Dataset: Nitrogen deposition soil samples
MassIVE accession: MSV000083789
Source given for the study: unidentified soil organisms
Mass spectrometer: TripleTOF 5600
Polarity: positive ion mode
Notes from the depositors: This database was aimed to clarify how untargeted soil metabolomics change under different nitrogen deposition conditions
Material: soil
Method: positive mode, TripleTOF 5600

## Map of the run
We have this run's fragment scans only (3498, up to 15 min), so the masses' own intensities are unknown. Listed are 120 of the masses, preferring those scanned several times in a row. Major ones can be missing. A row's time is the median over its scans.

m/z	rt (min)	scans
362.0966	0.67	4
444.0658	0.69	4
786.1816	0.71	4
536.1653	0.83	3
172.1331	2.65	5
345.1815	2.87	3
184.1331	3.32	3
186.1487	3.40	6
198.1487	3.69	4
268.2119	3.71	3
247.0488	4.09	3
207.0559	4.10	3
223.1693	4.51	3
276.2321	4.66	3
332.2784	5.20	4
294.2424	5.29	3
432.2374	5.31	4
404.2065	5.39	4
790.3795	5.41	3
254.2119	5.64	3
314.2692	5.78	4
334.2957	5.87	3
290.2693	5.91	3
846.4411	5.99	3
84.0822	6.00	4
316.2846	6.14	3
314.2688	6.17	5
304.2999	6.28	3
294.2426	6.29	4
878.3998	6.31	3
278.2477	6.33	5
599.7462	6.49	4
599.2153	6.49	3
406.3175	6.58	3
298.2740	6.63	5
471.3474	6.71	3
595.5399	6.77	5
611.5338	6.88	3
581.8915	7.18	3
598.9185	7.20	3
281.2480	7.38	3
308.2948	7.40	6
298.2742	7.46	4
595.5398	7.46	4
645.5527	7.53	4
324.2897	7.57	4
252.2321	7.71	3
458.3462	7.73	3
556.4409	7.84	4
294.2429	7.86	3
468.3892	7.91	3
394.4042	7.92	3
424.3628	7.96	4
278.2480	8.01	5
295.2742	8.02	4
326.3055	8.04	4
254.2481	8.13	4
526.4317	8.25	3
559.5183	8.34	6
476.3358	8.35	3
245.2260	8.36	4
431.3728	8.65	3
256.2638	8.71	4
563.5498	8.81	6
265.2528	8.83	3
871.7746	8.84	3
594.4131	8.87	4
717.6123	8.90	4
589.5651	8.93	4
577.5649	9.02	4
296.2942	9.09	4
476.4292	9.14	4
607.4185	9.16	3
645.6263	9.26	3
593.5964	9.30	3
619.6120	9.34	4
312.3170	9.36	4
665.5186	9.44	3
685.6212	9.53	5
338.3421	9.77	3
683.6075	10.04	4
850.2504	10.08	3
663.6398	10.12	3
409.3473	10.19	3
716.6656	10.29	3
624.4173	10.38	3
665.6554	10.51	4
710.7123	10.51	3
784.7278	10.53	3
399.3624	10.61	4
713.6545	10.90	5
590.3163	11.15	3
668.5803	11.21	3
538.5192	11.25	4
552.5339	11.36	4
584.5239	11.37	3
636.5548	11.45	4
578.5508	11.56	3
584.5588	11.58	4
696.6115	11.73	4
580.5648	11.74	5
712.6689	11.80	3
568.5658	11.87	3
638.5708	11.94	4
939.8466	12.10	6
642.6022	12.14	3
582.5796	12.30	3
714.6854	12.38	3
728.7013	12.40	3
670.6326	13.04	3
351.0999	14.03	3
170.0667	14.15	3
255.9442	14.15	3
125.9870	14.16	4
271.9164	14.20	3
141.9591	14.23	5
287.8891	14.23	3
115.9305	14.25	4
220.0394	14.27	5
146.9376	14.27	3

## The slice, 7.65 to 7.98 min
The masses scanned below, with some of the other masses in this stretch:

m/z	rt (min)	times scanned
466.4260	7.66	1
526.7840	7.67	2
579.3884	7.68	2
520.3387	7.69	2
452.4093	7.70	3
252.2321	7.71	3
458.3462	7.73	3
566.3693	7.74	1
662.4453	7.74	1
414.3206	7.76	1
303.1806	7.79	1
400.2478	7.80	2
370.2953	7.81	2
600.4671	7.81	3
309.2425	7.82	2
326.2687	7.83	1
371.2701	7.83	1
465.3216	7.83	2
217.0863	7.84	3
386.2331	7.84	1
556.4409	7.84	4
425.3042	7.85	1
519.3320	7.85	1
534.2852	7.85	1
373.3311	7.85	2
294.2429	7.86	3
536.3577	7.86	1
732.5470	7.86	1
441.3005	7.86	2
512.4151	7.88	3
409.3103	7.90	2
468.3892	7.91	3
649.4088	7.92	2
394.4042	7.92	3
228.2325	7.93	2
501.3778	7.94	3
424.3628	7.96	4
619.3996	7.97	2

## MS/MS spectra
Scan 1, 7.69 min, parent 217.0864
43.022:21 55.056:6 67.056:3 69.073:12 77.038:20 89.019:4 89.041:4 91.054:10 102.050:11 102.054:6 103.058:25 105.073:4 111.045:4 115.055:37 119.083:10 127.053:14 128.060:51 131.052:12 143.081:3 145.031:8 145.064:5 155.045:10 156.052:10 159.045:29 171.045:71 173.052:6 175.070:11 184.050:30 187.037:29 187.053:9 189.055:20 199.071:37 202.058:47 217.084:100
The ion is C13H13O3+. This scan alone may not settle the call. Some main peaks are unassigned, so the spectrum may be mixed.

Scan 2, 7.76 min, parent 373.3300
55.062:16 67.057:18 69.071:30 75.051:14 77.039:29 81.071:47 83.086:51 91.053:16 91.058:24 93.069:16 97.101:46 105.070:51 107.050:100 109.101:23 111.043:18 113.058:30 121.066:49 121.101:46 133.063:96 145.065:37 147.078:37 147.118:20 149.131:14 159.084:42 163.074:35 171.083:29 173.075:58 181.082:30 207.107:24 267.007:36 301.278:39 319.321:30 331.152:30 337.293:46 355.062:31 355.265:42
Fragments with one fitting formula: 147.118 C11H15+, 121.101 C9H13+, 121.066 C8H9O+, 105.070 C8H9+, 97.101 C7H13+, 83.086 C6H11+, 81.071 C6H9+, 77.039 C6H5+.

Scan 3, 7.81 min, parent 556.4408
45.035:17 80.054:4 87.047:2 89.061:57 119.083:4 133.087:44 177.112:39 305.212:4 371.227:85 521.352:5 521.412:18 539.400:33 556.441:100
[M+NH4]+ of C28H58O9; a weak lead is Octaethylene glycol monododecyl ether, CCCCCCCCCCCCOCCOCCOCCOCCOCCOCCOCCOCCO or something close to it.
Peaks: 556.441: C28H62NO9+ precursor; 371.227: C16H35O9+ (loss of C12H27N); 305.212: C19H29O3+; 177.112: C8H17O4+; 133.087: C6H13O3+; 89.061: C4H9O2+; 45.035: C2H5O+

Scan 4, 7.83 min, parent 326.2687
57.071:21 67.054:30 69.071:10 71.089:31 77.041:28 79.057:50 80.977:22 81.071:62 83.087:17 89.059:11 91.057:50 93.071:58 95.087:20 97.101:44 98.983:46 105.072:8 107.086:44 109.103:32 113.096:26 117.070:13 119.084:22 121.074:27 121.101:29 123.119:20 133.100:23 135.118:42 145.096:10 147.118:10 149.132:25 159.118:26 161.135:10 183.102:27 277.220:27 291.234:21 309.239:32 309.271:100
The ion is C19H36NO3+.
Peaks: 309.239: C19H33O3+ (loss of NH3); 291.234: C19H31O2+ (loss of H2O + NH3); 183.102: C10H15O3+ (loss of C9H21N); 159.118: C12H15+; 149.132: C11H17+ (loss of C8H19NO3); 147.118: C11H15+; 135.118: C10H15+ (loss of C9H21NO3); 133.100: C10H13+; 121.101: C9H13+; 119.084: C9H11+; 117.070: C9H9+; 113.096: C7H13O+; 107.086: C8H11+; 97.101: C7H13+; 93.071: C7H9+; 83.087: C6H11+; 69.071: C5H9+; 67.054: C5H7+; 57.071: C4H9+

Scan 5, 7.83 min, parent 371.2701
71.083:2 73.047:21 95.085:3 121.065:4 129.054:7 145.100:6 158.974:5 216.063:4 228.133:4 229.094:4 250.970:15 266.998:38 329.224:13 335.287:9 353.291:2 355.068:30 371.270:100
Reads as siloxane background ion. This scan alone may not settle the call.

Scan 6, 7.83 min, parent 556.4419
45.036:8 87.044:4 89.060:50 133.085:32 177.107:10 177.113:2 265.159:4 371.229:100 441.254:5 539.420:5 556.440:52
[M+NH4]+ of C28H58O9; probably Octaethylene glycol monododecyl ether, CCCCCCCCCCCCOCCOCCOCCOCCOCCOCCOCCOCCO or a near isomer.
Peaks: 556.440: C28H62NO9+ precursor; 539.420: C28H59O9+ (loss of NH3); 371.229: C16H35O9+ (loss of C12H27N); 133.085: C6H13O3+; 89.060: C4H9O2+

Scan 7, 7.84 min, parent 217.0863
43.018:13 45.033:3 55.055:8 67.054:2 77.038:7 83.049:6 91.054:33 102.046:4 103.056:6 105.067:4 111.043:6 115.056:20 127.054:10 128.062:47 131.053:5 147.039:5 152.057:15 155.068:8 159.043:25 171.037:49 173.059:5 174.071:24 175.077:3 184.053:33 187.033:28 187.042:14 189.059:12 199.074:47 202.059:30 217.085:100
The ion is C13H13O3+.
Peaks: 217.085: C13H13O3+ precursor; 199.074: C13H11O2+ (loss of H2O); 173.059: C11H9O2+ (loss of C2H4O); 159.043: C10H7O2+ (loss of C3H6O); 127.054: C10H7+ (loss of C3H6O3); 111.043: C6H7O2+ (loss of C7H6O); 103.056: C8H7+ (loss of C5H6O3); 91.054: C7H7+ (loss of C6H6O3); 83.049: C5H7O+ (loss of C8H6O2); 77.038: C6H5+ (loss of C7H8O3); 55.055: C4H7+ (loss of C9H6O3); 45.033: C2H5O+ (loss of C11H8O2); 43.018: C2H3O+ (loss of C11H10O2)

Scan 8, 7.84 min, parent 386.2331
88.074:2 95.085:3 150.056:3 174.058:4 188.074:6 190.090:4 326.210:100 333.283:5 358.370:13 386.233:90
Best ion formula, uncertain: C23H32NO4+.
Peaks: 386.233: C23H32NO4+ precursor; 326.210: C21H28NO2+ (loss of C2H4O2)

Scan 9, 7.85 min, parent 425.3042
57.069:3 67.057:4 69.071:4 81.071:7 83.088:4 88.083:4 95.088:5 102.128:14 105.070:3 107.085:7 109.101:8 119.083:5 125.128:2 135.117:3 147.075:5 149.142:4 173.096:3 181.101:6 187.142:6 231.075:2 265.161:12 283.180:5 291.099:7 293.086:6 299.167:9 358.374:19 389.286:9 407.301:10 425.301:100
Best ion formula, uncertain: C28H41O3+. This ion alone may not settle the call.

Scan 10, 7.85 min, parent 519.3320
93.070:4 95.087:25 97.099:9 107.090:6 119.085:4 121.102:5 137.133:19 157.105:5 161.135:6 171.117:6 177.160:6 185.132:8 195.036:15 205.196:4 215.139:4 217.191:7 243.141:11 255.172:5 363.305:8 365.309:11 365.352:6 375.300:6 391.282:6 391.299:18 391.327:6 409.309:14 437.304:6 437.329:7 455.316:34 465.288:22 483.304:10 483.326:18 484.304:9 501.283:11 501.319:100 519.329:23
Best ion formula, uncertain: C30H47O7+.
Possible structures for C30H46O7 [M+H]+ (probability): Corosin, CC1CCC2(C(=O)O)CCC3(C)C(=CCC4C5(C)CC(O)C(O)C(C)(C(=O)O)C5CCC43C)C2C1(C)O 9%; CC1(C)CCC2(C(=O)O)CCC3(C)C(=CCC4C5(C)CC(O)C(O)C(C)(C(=O)O)C5CCC43C)C2C1O 3%; other 88%
Peaks: 519.329: C30H47O7+ precursor; 501.319: C30H45O6+ (loss of H2O); 465.288: C26H41O7+ (loss of C4H6); 455.316: C29H43O4+ (loss of CH2O2 + H2O); 437.329: C26H45O5+ (loss of C4H2O2); 437.304: C29H41O3+; 409.309: C28H41O2+ (loss of C2H6O5); 391.299: C28H39O+; 391.282: C24H39O4+ (loss of C6H8O3); 363.305: C27H39+ (loss of C3H8O7); 255.172: C18H23O+; 205.196: C15H25+; 185.132: C14H17+; 171.117: C13H15+; 137.133: C10H17+; 121.102: C9H13+; 119.085: C9H11+; 95.087: C7H11+; 93.070: C7H9+

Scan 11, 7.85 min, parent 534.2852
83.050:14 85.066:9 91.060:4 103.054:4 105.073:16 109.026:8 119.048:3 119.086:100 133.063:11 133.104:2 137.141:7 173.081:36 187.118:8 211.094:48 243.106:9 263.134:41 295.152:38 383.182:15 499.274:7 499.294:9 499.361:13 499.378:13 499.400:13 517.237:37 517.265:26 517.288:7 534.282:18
Best ion formula, uncertain: C32H40NO6+. This ion alone may not settle the call.
Peaks: 534.282: C32H40NO6+ precursor; 383.182: C23H27O5+ (loss of C9H13NO); 295.152: C16H23O5+; 173.081: C8H13O4+; 119.086: C9H11+; 85.066: C5H9O+; 83.050: C5H7O+

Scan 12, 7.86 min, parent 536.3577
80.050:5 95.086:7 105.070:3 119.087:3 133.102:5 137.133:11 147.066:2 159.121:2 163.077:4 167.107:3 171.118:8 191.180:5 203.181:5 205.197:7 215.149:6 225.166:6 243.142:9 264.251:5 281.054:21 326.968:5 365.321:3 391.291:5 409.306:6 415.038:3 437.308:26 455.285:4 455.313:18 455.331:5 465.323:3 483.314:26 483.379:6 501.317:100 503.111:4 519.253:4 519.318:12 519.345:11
Best ion formula, uncertain: C30H50NO7+.
Peaks: 501.317: C30H45O6+ (loss of H2O + NH3); 483.314: C30H43O5+ (loss of 2 H2O + NH3); 455.313: C29H43O4+; 437.308: C29H41O3+; 225.166: C17H21+; 205.197: C15H25+; 203.181: C15H23+; 191.180: C14H23+; 171.118: C13H15+; 137.133: C10H17+; 133.102: C10H13+; 95.086: C7H11+

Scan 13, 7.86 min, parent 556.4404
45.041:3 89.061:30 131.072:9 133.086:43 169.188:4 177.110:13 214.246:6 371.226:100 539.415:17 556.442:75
[M+NH4]+ of C28H58O9; probably Octaethylene glycol monododecyl ether, CCCCCCCCCCCCOCCOCCOCCOCCOCCOCCOCCOCCO or a near isomer.
Peaks: 556.442: C28H62NO9+ precursor; 539.415: C28H59O9+ (loss of NH3); 371.226: C16H35O9+ (loss of C12H27N); 133.086: C6H13O3+; 89.061: C4H9O2+

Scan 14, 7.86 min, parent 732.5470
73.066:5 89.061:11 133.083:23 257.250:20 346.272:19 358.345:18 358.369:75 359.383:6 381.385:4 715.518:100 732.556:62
Mass differences fit NH3 to 715.518. Fragments with one fitting formula: 89.061 C4H9O2+, 73.066 C4H9O+.

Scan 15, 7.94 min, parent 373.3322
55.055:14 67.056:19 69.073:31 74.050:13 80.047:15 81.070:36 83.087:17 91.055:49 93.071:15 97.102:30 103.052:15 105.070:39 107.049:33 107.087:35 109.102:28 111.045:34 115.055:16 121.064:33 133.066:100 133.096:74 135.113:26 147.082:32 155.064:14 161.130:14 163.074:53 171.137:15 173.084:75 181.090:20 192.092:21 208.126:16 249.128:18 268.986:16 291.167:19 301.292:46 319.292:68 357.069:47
Fragments with one fitting formula: 133.096 C5H13N2O2+, 115.055 C9H7+, 109.102 C8H13+, 105.070 C8H9+, 97.102 C7H13+, 93.071 C7H9+, 83.087 C6H11+, 81.070 C6H9+, 55.055 C4H7+.

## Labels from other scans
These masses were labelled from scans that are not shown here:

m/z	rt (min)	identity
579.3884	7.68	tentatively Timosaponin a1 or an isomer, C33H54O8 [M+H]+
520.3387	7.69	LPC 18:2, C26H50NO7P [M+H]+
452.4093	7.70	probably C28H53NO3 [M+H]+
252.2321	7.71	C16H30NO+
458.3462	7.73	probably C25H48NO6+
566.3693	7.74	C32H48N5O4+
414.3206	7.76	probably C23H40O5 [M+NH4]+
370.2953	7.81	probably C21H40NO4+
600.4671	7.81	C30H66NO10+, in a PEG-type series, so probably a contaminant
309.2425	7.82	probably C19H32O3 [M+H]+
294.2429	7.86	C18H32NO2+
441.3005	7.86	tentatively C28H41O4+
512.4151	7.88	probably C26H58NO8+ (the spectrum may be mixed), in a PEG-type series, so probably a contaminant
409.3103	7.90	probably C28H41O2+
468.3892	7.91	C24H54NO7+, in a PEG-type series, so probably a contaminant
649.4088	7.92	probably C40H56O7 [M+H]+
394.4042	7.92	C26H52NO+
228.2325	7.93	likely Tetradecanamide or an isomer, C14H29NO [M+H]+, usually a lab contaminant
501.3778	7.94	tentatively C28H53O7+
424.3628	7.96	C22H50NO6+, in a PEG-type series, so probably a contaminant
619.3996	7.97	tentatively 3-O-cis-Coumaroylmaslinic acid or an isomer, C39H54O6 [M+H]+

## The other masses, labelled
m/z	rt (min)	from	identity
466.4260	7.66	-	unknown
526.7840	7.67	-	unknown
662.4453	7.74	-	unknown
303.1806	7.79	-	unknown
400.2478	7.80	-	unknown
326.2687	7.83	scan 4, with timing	probably [M+NH4]+ of the molecule that gives 309.2425 (C19H32O3)
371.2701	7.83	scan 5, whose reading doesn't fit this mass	unknown
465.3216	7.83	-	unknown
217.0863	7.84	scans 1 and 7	probably C13H13O3+ (the spectrum may be mixed)
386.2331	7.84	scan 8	tentatively C23H32NO4+
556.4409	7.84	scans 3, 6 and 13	likely Octaethylene glycol monododecyl ether or an isomer, C28H58O9 [M+NH4]+, usually a lab contaminant
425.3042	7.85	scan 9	tentatively C28H41O3+
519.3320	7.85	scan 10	tentatively C30H47O7+
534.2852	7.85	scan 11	tentatively C32H40NO6+
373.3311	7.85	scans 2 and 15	unknown
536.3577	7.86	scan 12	tentatively C30H50NO7+
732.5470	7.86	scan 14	unknown

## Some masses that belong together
- At 7.82 min, 2 masses probably come from one molecule, C19H32O3: 309.2425 [M+H]+ and 326.2687 [M+NH4]+.